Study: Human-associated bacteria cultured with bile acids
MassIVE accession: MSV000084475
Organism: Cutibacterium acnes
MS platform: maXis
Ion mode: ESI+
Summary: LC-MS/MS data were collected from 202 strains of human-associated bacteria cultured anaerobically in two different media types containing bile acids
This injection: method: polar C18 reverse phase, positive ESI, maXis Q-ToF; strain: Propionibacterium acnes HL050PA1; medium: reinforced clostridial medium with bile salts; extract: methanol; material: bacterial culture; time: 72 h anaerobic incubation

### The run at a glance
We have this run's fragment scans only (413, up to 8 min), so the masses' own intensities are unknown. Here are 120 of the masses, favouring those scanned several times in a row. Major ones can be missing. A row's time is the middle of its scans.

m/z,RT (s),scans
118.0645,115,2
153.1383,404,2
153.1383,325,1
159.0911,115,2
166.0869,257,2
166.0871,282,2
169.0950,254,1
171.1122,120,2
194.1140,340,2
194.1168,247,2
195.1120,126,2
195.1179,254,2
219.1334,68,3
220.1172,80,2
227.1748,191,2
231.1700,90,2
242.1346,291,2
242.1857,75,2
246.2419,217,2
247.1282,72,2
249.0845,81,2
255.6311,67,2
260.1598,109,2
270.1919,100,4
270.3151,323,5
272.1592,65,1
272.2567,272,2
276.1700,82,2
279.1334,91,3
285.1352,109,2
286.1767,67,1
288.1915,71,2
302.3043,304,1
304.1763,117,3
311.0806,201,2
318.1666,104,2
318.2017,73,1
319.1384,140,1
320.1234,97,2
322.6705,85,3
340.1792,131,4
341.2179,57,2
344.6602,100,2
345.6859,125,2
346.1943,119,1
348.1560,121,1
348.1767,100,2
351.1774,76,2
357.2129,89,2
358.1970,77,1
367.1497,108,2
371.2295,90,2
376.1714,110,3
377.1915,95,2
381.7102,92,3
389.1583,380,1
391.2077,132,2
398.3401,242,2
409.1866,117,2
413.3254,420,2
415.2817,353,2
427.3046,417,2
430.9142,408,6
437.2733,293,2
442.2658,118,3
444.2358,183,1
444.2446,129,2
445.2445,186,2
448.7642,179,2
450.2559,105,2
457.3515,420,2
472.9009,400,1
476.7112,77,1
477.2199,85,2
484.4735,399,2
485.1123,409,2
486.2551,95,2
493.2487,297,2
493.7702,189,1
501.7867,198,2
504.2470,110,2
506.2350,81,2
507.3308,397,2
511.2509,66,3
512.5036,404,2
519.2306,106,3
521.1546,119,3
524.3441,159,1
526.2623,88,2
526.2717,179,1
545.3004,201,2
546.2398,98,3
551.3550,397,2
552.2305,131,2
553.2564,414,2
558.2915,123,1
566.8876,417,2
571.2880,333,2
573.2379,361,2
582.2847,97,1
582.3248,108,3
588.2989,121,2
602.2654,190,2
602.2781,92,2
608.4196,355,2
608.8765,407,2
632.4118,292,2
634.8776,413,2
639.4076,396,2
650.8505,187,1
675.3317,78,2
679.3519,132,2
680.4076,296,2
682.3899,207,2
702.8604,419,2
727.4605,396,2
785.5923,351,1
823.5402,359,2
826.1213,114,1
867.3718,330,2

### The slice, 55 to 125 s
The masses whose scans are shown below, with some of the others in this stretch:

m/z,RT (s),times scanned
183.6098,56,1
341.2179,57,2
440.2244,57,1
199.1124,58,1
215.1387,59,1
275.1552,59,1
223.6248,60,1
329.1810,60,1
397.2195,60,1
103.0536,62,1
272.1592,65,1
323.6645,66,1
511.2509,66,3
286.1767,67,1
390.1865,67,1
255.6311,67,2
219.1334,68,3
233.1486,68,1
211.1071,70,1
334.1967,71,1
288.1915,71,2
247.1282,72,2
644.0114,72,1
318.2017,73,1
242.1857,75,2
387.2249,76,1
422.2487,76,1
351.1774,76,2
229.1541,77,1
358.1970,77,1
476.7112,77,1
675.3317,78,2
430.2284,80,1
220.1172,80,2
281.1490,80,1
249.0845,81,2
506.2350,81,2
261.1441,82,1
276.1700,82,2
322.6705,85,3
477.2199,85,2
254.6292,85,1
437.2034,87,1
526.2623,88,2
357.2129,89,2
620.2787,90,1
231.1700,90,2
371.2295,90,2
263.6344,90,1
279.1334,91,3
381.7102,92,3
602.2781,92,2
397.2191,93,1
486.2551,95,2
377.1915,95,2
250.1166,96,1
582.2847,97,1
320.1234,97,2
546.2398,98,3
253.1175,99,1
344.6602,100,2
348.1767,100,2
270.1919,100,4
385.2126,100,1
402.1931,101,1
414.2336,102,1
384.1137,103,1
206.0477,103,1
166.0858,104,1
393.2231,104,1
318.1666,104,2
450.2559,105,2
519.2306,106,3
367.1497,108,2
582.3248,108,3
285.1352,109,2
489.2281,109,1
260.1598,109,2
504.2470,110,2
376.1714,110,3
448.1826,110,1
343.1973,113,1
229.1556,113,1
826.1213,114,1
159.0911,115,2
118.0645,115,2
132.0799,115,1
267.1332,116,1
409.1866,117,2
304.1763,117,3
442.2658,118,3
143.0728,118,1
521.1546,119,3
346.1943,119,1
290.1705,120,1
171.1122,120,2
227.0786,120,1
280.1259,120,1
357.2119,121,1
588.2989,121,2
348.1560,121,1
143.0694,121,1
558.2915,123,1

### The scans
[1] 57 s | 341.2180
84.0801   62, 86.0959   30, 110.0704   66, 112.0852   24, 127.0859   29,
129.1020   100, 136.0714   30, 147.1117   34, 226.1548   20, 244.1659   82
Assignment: C16H29N4O4+; most likely C16H28N4O4 as [M+H]+. No structure assigned.
Peaks:
- 84.0801 C5H10N+
- 86.0959 C5H12N+
- 110.0704 C5H8N3+
- 127.0859 C6H11N2O+
- 129.1020 C6H13N2O+
- 136.0714 C3H10N3O3+
- 226.1548 C11H20N3O2+ (C5H9NO2 lost)
- 244.1659 C11H22N3O3+ (C5H7NO lost)

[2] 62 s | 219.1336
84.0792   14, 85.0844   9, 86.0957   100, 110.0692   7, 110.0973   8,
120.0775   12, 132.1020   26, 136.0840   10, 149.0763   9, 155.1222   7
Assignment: C9H19N2O4+; most likely C9H18N2O4 as [M+H]+. No structure assigned.
Peaks:
- 86.0957 C5H12N+ (C4H7NO4 lost)
- 110.0973 C7H12N+ (C2H7NO4 lost)
- 132.1020 C6H14NO2+ (C3H5NO2 lost)

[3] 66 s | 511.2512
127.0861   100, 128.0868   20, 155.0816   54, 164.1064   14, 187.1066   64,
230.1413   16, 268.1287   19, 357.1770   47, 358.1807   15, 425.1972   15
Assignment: [M+H]+ of C22H34N6O8; a weak lead is CC(NC(=O)C1CCCN1C(=O)CNC(=O)C1CC(O)CN1C(=O)C1CCCN1C(=O)CN)C(=O)O or something close to it.
Peaks:
- 127.0861 C6H11N2O+
- 155.0816 C7H11N2O2+
- 164.1064 C10H14NO+
- 268.1287 C12H18N3O4+
- 357.1770 C15H25N4O6+ (C7H10N2O2 lost)

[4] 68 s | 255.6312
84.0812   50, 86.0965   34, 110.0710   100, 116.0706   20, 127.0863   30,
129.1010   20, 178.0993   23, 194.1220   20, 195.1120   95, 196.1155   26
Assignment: No formula scored well. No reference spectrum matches.

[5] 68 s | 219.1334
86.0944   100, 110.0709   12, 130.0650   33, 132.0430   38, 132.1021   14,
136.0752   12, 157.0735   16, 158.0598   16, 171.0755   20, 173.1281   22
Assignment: C9H19N2O4+; most likely C9H18N2O4 as [M+H]+. No structure assigned.

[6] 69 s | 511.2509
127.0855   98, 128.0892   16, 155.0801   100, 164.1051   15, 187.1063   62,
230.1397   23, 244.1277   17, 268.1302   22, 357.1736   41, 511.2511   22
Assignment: [M+H]+ of C22H34N6O8; a weak lead is CC(NC(=O)C1CCCN1C(=O)CNC(=O)C1CC(O)CN1C(=O)C1CCCN1C(=O)CN)C(=O)O or something close to it.
Peaks:
- 155.0801 C5H9N5O+•
- 268.1302 C12H18N3O4+
- 357.1736 C10H25N6O8+ (C12H10 lost)
- 511.2511 C22H35N6O8+ (precursor)

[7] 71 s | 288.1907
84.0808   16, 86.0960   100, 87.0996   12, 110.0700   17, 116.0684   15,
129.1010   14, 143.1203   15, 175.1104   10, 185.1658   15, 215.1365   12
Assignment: Best ion formula, uncertain: C13H26N3O4+.
Candidates for C13H25N3O4 [M+H]+, with the chance of each:
- Leu-Gly-Val, CC(C)CC(N)C(=O)NCC(=O)NC(C(=O)O)C(C)C 14%
- Gly-Ile-Val, CCC(C)C(NC(=O)CN)C(=O)NC(C(=O)O)C(C)C 7%
- Gly-Val-Ile, CCC(C)C(NC(=O)C(NC(=O)CN)C(C)C)C(=O)O 4%
- Ile-Gly-Val, CCC(C)C(N)C(=O)NCC(=O)NC(C(=O)O)C(C)C 4%
- other 71%
Peaks:
- 84.0808 C5H10N+
- 86.0960 C5H12N+
- 185.1658 C10H21N2O+ (C3H5NO3 lost)

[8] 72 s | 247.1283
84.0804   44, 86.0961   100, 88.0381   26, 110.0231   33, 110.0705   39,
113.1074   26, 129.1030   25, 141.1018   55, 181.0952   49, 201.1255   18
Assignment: [M+H]+ of C10H18N2O5; a weak lead is aspartylleucine, CC(C)CC(NC(=O)C(N)CC(=O)O)C(=O)O or something close to it.
Peaks:
- 84.0804 C5H10N+ (C5H9NO5 lost)
- 86.0961 C5H12N+ (C5H7NO5 lost)
- 110.0231 C5H4NO2+
- 113.1074 C6H13N2+ (C4H6O5 lost)
- 129.1030 C6H13N2O+ (C4H6O4 lost)
- 141.1018 C7H13N2O+ (C3H6O4 lost)

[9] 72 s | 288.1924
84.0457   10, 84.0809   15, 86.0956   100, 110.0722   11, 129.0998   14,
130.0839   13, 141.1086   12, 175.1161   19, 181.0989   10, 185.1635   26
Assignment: C13H26N3O4+; most likely C13H25N3O4 as [M+H]+. No structure assigned.
Candidates for C13H25N3O4 [M+H]+, with the chance of each:
- Leu-Gly-Val, CC(C)CC(N)C(=O)NCC(=O)NC(C(=O)O)C(C)C 14%
- Gly-Ile-Val, CCC(C)C(NC(=O)CN)C(=O)NC(C(=O)O)C(C)C 6%
- Val-Ile-Gly, CCC(C)C(NC(=O)C(N)C(C)C)C(=O)NCC(=O)O 5%
- other 75%
Peaks:
- 84.0809 C5H10N+
- 86.0956 C5H12N+

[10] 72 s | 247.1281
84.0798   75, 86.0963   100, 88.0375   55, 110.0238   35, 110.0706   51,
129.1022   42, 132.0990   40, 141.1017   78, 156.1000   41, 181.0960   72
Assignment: [M+H]+ of C10H18N2O5; a weak lead is aspartylleucine, CC(C)CC(NC(=O)C(N)CC(=O)O)C(=O)O or something close to it.
Peaks:
- 84.0798 C5H10N+ (C5H9NO5 lost)
- 86.0963 C5H12N+ (C5H7NO5 lost)
- 110.0238 C5H4NO2+
- 129.1022 C6H13N2O+ (C4H6O4 lost)
- 141.1017 C7H13N2O+ (C3H6O4 lost)

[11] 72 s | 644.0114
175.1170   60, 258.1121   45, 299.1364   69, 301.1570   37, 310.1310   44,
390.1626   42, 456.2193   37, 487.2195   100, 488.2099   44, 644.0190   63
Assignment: Best ion formula, uncertain: C21H20BrN9NaO5S2+.

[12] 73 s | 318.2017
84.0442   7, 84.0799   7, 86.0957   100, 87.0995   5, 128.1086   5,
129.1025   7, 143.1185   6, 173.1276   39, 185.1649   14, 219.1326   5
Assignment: C14H28N3O5+; most likely C14H27N3O5 as [M+H]+. No structure assigned.
Candidates for C14H27N3O5 [M+H]+, with the chance of each:
- Val-Leu-Ser, CC(C)CC(NC(=O)C(N)C(C)C)C(=O)NC(CO)C(=O)O 7%
- Leu-Ser-Val, CC(C)CC(N)C(=O)NC(CO)C(=O)NC(C(=O)O)C(C)C 4%
- Ser-Leu-Val, CC(C)CC(NC(=O)C(N)CO)C(=O)NC(C(=O)O)C(C)C 4%
- Val-Ile-Ser, CCC(C)C(NC(=O)C(N)C(C)C)C(=O)NC(CO)C(=O)O 3%
- other 82%
Peaks:
- 84.0442 C4H6NO+
- 84.0799 C5H10N+
- 86.0957 C5H12N+
- 129.1025 C6H13N2O+ (C8H15NO4 lost)
- 143.1185 C7H15N2O+ (C7H13NO4 lost)
- 173.1276 C8H17N2O2+ (C6H11NO3 lost)
- 185.1649 C10H21N2O+ (C4H7NO4 lost)

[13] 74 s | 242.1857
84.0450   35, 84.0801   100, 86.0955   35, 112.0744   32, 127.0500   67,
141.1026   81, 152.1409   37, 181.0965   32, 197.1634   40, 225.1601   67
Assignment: Best ion formula, uncertain: C12H24N3O2+. This scan alone may not settle the call.
Candidates for C12H25N3O3 [M+H-H2O]+, with the chance of each:
- H-Lys-Leu-OH, CC(C)CC(NC(=O)C(N)CCCCN)C(=O)O 18%
- other 82%
Peaks:
- 84.0450 C4H6NO+ (C8H18N2O lost)
- 84.0801 C5H10N+ (C7H14N2O2 lost)
- 86.0955 C5H12N+ (C7H12N2O2 lost)
- 127.0500 C5H7N2O2+ (C7H17N lost)
- 141.1026 C7H13N2O+ (C5H11NO lost)
- 225.1601 C12H21N2O2+ (NH3 lost)

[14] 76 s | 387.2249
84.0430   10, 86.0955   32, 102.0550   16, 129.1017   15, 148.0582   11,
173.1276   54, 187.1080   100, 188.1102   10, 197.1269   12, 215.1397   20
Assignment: Best ion formula, uncertain: C17H31N4O6+.
Peaks:
- 86.0955 C5H12N+
- 102.0550 C4H8NO2+
- 129.1017 C6H13N2O+
- 173.1276 C8H17N2O2+
- 187.1080 C8H15N2O3+
- 215.1397 C10H19N2O3+ (C7H12N2O3 lost)

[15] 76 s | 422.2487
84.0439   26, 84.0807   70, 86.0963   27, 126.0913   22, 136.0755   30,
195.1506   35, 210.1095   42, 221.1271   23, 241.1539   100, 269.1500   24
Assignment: C18H36N3O8+; most likely C18H35N3O8 as [M+H]+. No structure assigned. This scan alone may not settle the call.
Peaks:
- 84.0439 C4H6NO+
- 84.0807 C5H10N+
- 86.0963 C5H12N+
- 126.0913 C7H12NO+
- 136.0755 C8H10NO+
- 221.1271 C12H17N2O2+
- 241.1539 C12H21N2O3+ (C6H15NO5 lost)

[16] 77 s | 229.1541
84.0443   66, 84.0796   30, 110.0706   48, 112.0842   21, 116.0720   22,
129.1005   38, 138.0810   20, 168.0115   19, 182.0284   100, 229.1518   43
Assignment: Composition C11H21N2O3+; not identified further. This scan alone may not settle the call. Some main peaks are unassigned, so the spectrum may be mixed.

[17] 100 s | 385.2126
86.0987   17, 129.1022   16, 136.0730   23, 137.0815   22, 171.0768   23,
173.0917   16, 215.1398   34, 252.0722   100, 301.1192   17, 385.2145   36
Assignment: Best ion formula, uncertain: C22H29N2O4+. This spectrum alone may not be enough to confirm it.

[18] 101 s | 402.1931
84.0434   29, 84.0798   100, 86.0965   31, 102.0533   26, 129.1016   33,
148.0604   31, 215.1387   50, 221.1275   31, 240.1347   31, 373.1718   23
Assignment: Fragments with one fitting formula: 86.0965 C5H12N+, 84.0798 C5H10N+. No formula scored well. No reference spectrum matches.

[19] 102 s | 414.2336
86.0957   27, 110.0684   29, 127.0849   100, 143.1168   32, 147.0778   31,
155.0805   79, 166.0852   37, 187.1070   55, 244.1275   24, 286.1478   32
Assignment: Best ion formula, uncertain: C18H32N5O6+. This scan alone may not settle the call.
Peaks:
- 86.0957 C5H12N+
- 187.1070 C8H15N2O3+

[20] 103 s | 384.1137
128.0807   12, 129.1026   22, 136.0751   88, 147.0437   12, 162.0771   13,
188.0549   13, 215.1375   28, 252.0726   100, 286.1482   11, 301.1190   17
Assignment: [M+H]+ of C14H17N5O8, probably S-N6-succinyladenosine, O=C(O)CC(Nc1ncnc2c1ncn2C1OC(CO)C(O)C1O)C(=O)O.
Candidates for C14H17N5O8 [M+H]+, with the chance of each:
- S-N6-succinyladenosine, O=C(O)CC(Nc1ncnc2c1ncn2C1OC(CO)C(O)C1O)C(=O)O 78%
- other 22%
Peaks:
- 129.1026 C6H13N2O+
- 136.0751 C8H10NO+
- 147.0437 C9H7O2+
- 162.0771 C7H8N5+
- 188.0549 C7H10NO5+ (C7H8N4O3 lost)
- 252.0726 C9H10N5O4+ from *n1cnc2c(NC(CC(=O)O)C(=O)O)ncnc21

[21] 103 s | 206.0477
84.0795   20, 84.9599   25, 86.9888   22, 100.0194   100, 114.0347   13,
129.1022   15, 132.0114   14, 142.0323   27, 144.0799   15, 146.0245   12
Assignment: Best ion formula, uncertain: C7H12NO4S+.

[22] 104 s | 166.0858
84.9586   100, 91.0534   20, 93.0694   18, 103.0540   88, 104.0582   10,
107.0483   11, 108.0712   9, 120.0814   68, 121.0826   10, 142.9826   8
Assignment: [M+H]+ of C9H11NO2, probably Phenylalanine, NC(Cc1ccccc1)C(=O)O.
Candidates for C9H11NO2 [M+H]+, with the chance of each:
- Phenylalanine, NC(Cc1ccccc1)C(=O)O 87%
- other 13%
Peaks:
- 91.0534 C7H7+ benzyl/tropylium
- 93.0694 C7H9+ from *Cc1ccccc1
- 103.0540 C8H7+ (CH5NO2 lost)
- 107.0483 C7H7O+ (C2H5NO lost)

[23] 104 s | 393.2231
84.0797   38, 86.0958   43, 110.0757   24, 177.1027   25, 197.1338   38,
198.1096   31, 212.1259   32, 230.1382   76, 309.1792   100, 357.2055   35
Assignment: Best ion formula, uncertain: C17H33N2O8+. This scan alone may not settle the call.

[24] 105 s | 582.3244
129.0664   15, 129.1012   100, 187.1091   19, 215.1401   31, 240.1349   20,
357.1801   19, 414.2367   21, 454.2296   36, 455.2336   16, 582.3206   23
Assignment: C26H44N7O8+; most likely C26H43N7O8 as [M+H]+. No structure assigned.
Candidates for C26H43N7O8 [M+H]+, with the chance of each:
- CC(C)C(NC(=O)C1CCCN1C(=O)C(CCCCN)NC(=O)C(CCC(N)=O)NC(=O)C1CCC(=O)N1)C(=O)O (in silico) 14%
- other 86%
Peaks:
- 129.0664 C5H9N2O2+
- 215.1401 C10H19N2O3+
- 240.1349 C11H18N3O3+
- 357.1801 C20H25N2O4+
- 454.2296 C20H32N5O7+ (C6H12N2O lost)
- 582.3206 C26H44N7O8+ (precursor)

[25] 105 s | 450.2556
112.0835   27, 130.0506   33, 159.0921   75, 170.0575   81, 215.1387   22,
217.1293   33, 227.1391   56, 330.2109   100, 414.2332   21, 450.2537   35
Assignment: Mass differences fit 2 H2O to 414.2332. Fragments with one fitting formula: 130.0506 C5H8NO3+. No formula scored well. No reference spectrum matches.

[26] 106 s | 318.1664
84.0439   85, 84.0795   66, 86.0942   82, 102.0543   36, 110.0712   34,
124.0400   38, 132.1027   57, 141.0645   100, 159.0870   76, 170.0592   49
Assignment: Best ion formula, uncertain: C13H24N3O6+. This scan alone may not settle the call.

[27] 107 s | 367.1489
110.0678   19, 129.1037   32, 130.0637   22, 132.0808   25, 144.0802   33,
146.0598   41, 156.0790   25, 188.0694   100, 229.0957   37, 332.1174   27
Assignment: Likely 1-beta-D-Glucopyranosyl-L-tryptophan, NC(Cc1cn(C2OC(CO)C(O)C(O)C2O)c2ccccc12)C(=O)O or a close isomer (C17H22N2O7, [M+H]+).
Candidates for C17H22N2O7 [M+H]+, with the chance of each:
- 1-beta-D-Glucopyranosyl-L-tryptophan, NC(Cc1cn(C2OC(CO)C(O)C(O)C2O)c2ccccc12)C(=O)O 45%
- other 55%
Peaks:
- 132.0808 C9H10N+
- 144.0802 C10H10N+
- 146.0598 C9H8NO+
- 188.0694 C11H10NO2+ (C6H13NO5 lost)
- 229.0957 C13H13N2O2+ (C4H10O5 lost)

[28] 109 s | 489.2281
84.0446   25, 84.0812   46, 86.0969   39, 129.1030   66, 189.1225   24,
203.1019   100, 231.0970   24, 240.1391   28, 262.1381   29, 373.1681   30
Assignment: Fragments with one fitting formula: 129.1030 C6H13N2O+, 86.0969 C5H12N+, 84.0812 C5H10N+, 84.0446 C4H6NO+. No formula scored well. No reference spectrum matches.

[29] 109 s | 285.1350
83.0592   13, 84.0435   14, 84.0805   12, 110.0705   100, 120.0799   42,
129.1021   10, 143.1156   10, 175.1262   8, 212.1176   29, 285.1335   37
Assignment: Best ion formula, uncertain: C15H17N4O2+.
Candidates for C15H16N4O2 [M+H]+, with the chance of each:
- CYCLO(-HIS-PHE), O=C1NC(Cc2cnc[nH]2)C(=O)NC1Cc1ccccc1 34%
- other 66%
Peaks:
- 84.0435 C4H6NO+
- 84.0805 C5H10N+
- 110.0705 C5H8N3+ (C10H9NO2 lost)
- 212.1176 C13H14N3+ (C2H3NO2 lost)
- 285.1335 C15H17N4O2+ (precursor)

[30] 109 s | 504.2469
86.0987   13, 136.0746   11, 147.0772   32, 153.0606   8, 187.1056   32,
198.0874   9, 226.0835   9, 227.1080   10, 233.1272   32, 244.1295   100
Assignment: C24H34N5O7+; most likely C24H33N5O7 as [M+H]+. No structure assigned. Likely class: Polypeptides. This scan alone may not settle the call.
Candidates for C24H33N5O7 [M+H]+, with the chance of each:
- NC(=O)CCC(NC(=O)C1CCCN1C(=O)C(Cc1ccc(O)cc1)NC(=O)C1CCCN1)C(=O)O (in silico) 17%
- other 83%
Peaks:
- 136.0746 C6H8N4+•
- 147.0772 C5H11N2O3+
- 198.0874 C8H12N3O3+
- 244.1295 C10H18N3O4+

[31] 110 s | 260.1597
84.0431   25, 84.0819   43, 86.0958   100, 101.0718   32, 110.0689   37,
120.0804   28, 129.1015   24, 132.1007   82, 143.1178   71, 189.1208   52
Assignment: C11H22N3O4+; most likely C11H21N3O4 as [M+H]+. No structure assigned.

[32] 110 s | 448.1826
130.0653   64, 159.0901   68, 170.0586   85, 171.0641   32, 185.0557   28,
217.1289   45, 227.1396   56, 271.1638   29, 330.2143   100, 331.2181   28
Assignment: Best ion formula, uncertain: C20H26N5O7+.
Candidates for C20H25N5O7 [M+H]+, with the chance of each:
- NC(=O)CCC(NC(=O)C(CC(=O)O)NC(=O)C(N)Cc1c[nH]c2ccccc12)C(=O)O 16%
- NC(=O)CC(NC(=O)C(CCC(=O)O)NC(=O)C(N)Cc1c[nH]c2ccccc12)C(=O)O 7%
- NC(=O)CCC(N)C(=O)NC(CC(=O)O)C(=O)NC(Cc1c[nH]c2ccccc12)C(=O)O 3%
- NC(=O)CCC(NC(=O)C(Cc1c[nH]c2ccccc12)NC(=O)C(N)CC(=O)O)C(=O)O 3%
- NC(=O)CCC(NC(=O)C(N)Cc1c[nH]c2ccccc12)C(=O)NC(CC(=O)O)C(=O)O 3%
- other 68%
Peaks:
- 130.0653 C9H8N+
- 170.0586 C9H6N4+•
- 185.0557 C7H9N2O4+
- 217.1289 C8H17N4O3+
- 227.1396 C11H19N2O3+

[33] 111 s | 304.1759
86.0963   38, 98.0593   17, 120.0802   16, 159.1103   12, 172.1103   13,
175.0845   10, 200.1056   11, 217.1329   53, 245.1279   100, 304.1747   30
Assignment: Likely N=C(N)NCCCC1NC(=O)C(Cc2ccccc2)NC1=O or a close isomer (C15H21N5O2, [M+H]+).
Peaks:
- 86.0963 C5H12N+
- 98.0593 C5H8NO+
- 175.0845 C8H9N5+•
- 200.1056 C11H12N4+•
- 217.1329 C13H17N2O+ (C2H5N3O lost)
- 245.1279 C14H17N2O2+ (CH5N3 lost)
- 304.1747 C15H22N5O2+ (precursor)

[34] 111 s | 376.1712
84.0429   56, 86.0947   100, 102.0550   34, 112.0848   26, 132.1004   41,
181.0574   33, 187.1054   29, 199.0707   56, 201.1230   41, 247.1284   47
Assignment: Best ion formula, uncertain: C15H26N3O8+.

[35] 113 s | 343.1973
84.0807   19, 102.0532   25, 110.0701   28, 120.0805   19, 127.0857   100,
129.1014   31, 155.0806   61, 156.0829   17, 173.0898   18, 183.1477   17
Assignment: Best ion formula, uncertain: C15H27N4O5+. This scan alone may not settle the call.
Peaks:
- 84.0807 C5H10N+
- 127.0857 C6H11N2O+
- 129.1014 C6H13N2O+
- 155.0806 C7H11N2O2+ (C8H16N2O3 lost)

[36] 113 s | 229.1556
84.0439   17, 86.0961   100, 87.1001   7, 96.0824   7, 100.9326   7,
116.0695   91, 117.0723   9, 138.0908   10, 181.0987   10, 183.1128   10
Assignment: [M+H]+ of C11H20N2O3; a weak lead is H-Ile-Pro-OH, CCC(C)C(N)C(=O)N1CCCC1C(=O)O or something close to it. Likely class: Carboxylic acids and derivatives. This scan alone may not settle the call.
Candidates for C11H20N2O3 [M+H]+, with the chance of each:
- H-Ile-Pro-OH, CCC(C)C(N)C(=O)N1CCCC1C(=O)O 20%
- Leucylproline, CC(C)CC(N)C(=O)N1CCCC1C(=O)O 3%
- other 77%
Peaks:
- 84.0439 C4H6NO+ (C7H15NO2 lost)
- 86.0961 C5H12N+ (C6H9NO3 lost)
- 138.0908 C8H12NO+ (C3H9NO2 lost)
- 183.1128 C9H15N2O2+ (C2H6O lost)

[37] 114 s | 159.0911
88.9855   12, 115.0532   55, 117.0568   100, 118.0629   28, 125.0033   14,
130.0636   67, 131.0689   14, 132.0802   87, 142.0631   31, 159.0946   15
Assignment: Composition C10H11N2+; not identified further. This scan alone may not settle the call.
Candidates, with the chance of each:
- 1,2,3,4-tetrahydropyrrolo[2,3-b]indole, c1ccc2c3c([nH]c2c1)NCC3 as [M+H]+ 17%
- 2-amino-1-(1H-indol-3-yl)ethanol, NCC(O)c1c[nH]c2ccccc12 as [M+H-H2O]+ 3%
- other 80%
Peaks:
- 115.0532 C9H7+ (CH4N2 lost)
- 117.0568 C8H7N+•
- 132.0802 C9H10N+ (HCN lost)

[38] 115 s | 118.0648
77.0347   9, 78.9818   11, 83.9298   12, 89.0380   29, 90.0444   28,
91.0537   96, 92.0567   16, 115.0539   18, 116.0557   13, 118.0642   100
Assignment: Composition C8H8N+; not identified further. This scan alone may not settle the call.
Peaks:
- 89.0380 C7H5+ (CH3N lost)
- 91.0537 C7H7+ (HCN lost)
- 118.0642 C8H8N+ (precursor)

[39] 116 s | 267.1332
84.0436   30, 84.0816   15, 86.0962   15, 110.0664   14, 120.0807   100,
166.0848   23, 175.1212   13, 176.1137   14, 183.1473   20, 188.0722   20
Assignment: [M+H]+ of C13H18N2O4; a weak lead is H-Thr-Phe-OH, CC(O)C(N)C(=O)NC(Cc1ccccc1)C(=O)O or something close to it.
Peaks:
- 84.0436 C4H6NO+ (C9H13NO3 lost)
- 84.0816 C5H10N+ (C8H9NO4 lost)
- 86.0962 C5H12N+ (C8H7NO4 lost)

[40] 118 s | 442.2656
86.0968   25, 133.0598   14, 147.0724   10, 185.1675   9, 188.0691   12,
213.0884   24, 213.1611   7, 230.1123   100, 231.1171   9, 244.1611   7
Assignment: Best ion formula, uncertain: C20H36N5O6+.
Peaks:
- 86.0968 C5H12N+
- 188.0691 C9H8N4O+•
- 213.0884 C12H11N3O+•
- 230.1123 C9H16N3O4+

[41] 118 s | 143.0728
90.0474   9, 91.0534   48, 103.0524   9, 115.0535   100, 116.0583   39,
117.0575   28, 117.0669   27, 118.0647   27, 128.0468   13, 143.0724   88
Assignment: Fragments with one fitting formula: 115.0535 C9H7+. No formula scored well. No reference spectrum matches.

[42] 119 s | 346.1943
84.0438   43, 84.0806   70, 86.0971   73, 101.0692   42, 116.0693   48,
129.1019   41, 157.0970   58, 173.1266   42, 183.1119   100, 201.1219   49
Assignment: Fragments with one fitting formula: 86.0971 C5H12N+, 84.0806 C5H10N+, 84.0438 C4H6NO+. No formula scored well. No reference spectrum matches.

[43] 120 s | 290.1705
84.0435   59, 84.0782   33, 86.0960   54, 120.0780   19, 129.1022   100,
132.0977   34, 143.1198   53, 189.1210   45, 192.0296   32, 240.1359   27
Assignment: Composition C12H24N3O5+; not identified further.

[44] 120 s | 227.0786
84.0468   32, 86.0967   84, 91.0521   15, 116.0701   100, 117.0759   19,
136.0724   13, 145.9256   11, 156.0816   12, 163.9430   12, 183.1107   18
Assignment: Best ion formula, uncertain: C11H12N2NaO2+. This ion alone may not settle the call.

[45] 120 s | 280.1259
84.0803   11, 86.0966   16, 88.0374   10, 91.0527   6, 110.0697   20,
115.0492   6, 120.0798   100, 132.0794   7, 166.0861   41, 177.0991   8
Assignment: Fragments with one fitting formula: 86.0966 C5H12N+, 84.0803 C5H10N+. No formula scored well. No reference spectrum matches.

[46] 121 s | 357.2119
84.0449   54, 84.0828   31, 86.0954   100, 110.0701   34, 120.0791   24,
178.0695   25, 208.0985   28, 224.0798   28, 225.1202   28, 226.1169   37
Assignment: Best ion formula, uncertain: C16H29N4O5+. This scan alone may not settle the call.

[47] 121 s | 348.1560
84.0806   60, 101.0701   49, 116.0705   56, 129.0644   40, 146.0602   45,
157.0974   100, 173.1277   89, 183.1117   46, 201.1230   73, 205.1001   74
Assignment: Best ion formula, uncertain: C17H22N3O5+.
Peaks:
- 84.0806 C5H10N+
- 101.0701 C4H9N2O+
- 116.0705 C5H10NO2+
- 146.0602 C9H8NO+
- 157.0974 C7H13N2O2+ (C10H9NO3 lost)
- 173.1277 C8H17N2O2+ (C9H5NO3 lost)
- 183.1117 C9H15N2O2+ (C8H7NO3 lost)
- 201.1230 C9H17N2O3+ (C8H5NO2 lost)
- 205.1001 C16H13+

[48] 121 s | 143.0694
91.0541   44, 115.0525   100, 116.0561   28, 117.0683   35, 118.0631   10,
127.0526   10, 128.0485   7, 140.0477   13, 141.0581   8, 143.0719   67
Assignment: Best ion formula, uncertain: C10H8N+. The selected precursor is its M+1 isotope peak.

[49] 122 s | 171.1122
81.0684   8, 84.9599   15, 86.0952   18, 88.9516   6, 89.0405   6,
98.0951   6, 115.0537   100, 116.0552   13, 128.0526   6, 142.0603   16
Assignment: Best ion formula, uncertain: C8H15N2O2+. Some main peaks are unassigned, so the spectrum may be mixed.

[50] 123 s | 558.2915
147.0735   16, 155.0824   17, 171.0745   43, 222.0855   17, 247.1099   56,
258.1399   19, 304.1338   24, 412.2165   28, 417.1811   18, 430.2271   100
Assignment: C23H40N7O9+; most likely C23H39N7O9 as [M+H]+. No structure assigned. This scan alone may not settle the call.
Peaks:
- 155.0824 C7H11N2O2+
- 171.0745 C5H9N5O2+•
- 247.1099 C16H13N3+•
- 258.1399 C6H20N5O6+

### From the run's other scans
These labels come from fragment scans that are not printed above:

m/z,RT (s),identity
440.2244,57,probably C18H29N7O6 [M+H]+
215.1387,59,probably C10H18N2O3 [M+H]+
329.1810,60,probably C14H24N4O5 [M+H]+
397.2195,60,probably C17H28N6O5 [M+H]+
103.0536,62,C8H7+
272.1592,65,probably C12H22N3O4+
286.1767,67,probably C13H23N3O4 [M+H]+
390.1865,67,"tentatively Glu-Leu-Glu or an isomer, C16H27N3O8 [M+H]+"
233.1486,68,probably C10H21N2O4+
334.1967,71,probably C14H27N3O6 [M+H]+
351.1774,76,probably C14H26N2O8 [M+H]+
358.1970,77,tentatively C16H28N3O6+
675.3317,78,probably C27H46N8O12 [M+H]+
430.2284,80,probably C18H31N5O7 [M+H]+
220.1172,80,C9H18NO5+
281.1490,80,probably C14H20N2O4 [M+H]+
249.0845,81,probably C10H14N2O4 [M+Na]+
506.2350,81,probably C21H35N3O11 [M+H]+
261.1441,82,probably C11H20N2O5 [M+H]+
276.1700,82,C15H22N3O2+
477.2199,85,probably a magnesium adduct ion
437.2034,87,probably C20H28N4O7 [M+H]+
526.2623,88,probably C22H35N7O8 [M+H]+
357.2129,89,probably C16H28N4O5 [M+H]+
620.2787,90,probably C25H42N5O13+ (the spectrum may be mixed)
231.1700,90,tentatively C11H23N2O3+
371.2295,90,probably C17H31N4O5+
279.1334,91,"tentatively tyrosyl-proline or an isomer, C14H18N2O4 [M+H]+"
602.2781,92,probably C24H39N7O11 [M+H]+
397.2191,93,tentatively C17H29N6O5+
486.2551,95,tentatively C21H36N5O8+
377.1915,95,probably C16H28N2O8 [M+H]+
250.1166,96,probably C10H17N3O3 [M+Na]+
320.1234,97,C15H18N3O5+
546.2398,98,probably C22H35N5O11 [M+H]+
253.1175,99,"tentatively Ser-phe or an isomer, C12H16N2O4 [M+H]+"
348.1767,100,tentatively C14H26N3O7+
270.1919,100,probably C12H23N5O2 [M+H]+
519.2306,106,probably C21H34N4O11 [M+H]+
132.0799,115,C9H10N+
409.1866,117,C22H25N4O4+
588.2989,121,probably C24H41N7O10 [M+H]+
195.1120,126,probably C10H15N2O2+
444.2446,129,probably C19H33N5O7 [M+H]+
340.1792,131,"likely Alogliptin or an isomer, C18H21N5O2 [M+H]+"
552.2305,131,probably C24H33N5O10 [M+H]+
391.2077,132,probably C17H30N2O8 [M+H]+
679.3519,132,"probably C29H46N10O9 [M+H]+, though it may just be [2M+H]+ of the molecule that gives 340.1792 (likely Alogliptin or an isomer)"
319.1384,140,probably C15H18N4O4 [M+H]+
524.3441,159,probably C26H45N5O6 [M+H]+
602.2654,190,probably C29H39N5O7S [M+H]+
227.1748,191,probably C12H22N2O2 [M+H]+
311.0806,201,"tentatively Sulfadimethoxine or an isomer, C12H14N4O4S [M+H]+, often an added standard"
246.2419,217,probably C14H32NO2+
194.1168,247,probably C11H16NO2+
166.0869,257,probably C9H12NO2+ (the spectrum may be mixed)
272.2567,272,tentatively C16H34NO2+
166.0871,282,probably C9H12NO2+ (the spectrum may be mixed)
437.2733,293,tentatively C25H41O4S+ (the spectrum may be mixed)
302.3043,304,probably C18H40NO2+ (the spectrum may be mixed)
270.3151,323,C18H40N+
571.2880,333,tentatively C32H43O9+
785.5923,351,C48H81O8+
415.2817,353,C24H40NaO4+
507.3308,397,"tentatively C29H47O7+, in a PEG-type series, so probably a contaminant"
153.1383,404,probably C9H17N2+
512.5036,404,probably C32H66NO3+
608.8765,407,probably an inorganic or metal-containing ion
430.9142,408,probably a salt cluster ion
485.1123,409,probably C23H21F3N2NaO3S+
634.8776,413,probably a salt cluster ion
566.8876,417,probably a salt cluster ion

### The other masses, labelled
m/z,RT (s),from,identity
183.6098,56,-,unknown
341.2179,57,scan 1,probably C16H28N4O4 [M+H]+
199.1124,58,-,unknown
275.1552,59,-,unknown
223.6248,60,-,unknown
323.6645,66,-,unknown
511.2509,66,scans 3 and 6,"tentatively CC(NC(=O)C1CCCN1C(=O)CNC(=O)C1CC(O)CN1C(=O)C1CCCN1C(=O)CN)C(=O)O or an isomer, C22H34N6O8 [M+H]+"
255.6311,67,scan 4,unknown
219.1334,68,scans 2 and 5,probably C9H18N2O4 [M+H]+
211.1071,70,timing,probably [M+H-2H2O]+ of the molecule that gives 247.1282 (tentatively aspartylleucine or an isomer)
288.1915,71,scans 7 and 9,probably C13H25N3O4 [M+H]+
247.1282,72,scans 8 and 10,"tentatively aspartylleucine or an isomer, C10H18N2O5 [M+H]+"
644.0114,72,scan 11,tentatively C21H20BrN9NaO5S2+
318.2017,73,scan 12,probably C14H27N3O5 [M+H]+
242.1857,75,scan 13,tentatively C12H24N3O2+
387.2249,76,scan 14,tentatively C17H31N4O6+
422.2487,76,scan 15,probably C18H35N3O8 [M+H]+
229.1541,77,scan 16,probably C11H21N2O3+ (the spectrum may be mixed)
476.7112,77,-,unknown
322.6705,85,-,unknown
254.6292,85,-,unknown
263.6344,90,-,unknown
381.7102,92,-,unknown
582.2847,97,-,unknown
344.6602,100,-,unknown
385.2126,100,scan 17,tentatively C22H29N2O4+
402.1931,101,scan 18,unknown
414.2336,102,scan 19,tentatively C18H32N5O6+
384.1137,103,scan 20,"likely S-N6-succinyladenosine, C14H17N5O8 [M+H]+"
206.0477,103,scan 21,tentatively C7H12NO4S+
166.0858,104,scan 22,"likely Phenylalanine, C9H11NO2 [M+H]+"
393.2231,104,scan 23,tentatively C17H33N2O8+
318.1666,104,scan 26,tentatively C13H24N3O6+
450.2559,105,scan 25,unknown
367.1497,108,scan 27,"likely 1-beta-D-Glucopyranosyl-L-tryptophan or an isomer, C17H22N2O7 [M+H]+"
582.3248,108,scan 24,probably C26H43N7O8 [M+H]+
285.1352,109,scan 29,tentatively C15H17N4O2+
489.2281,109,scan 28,unknown
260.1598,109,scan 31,probably C11H21N3O4 [M+H]+
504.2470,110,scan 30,probably C24H33N5O7 [M+H]+
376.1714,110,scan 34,tentatively C15H26N3O8+
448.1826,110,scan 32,tentatively C20H26N5O7+
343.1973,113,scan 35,tentatively C15H27N4O5+
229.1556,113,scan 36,"tentatively H-Ile-Pro-OH or an isomer, C11H20N2O3 [M+H]+"
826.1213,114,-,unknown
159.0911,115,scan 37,probably C10H11N2+
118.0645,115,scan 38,probably C8H8N+
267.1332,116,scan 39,"tentatively H-Thr-Phe-OH or an isomer, C13H18N2O4 [M+H]+"
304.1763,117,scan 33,"likely N=C(N)NCCCC1NC(=O)C(Cc2ccccc2)NC1=O or an isomer, C15H21N5O2 [M+H]+"
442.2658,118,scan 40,tentatively C20H36N5O6+
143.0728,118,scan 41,unknown
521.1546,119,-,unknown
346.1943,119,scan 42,unknown
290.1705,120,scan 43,probably C12H24N3O5+
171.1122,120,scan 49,tentatively C8H15N2O2+ (the spectrum may be mixed)
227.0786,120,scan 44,tentatively C11H12N2NaO2+
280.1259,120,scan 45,unknown
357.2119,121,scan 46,tentatively C16H29N4O5+
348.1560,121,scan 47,tentatively C17H22N3O5+
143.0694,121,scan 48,perhaps an isotope peak of C10H8N+
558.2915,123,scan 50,probably C23H39N7O9 [M+H]+
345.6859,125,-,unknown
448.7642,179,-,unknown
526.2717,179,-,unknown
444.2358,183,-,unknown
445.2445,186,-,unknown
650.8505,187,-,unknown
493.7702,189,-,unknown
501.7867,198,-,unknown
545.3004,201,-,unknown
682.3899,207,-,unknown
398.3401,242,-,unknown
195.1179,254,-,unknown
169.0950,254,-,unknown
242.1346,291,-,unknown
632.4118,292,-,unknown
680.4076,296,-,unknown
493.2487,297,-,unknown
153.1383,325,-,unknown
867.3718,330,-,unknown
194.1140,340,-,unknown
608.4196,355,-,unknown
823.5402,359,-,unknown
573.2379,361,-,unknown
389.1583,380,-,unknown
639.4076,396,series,"likely a PEG-type polymer or detergent, in a series with steps of C2H4O"
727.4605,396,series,"likely a PEG-type polymer or detergent, in a series with steps of C2H4O"
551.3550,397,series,"likely a PEG-type polymer or detergent, in a series with steps of C2H4O"
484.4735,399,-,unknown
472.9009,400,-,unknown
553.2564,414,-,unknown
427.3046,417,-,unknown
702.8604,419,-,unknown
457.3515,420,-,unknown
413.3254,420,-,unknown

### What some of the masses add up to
- At 72 s, 2 masses probably come from one molecule, tentatively aspartylleucine or an isomer (C10H18N2O5): 247.1282 [M+H]+ and 211.1071 [M+H-2H2O]+.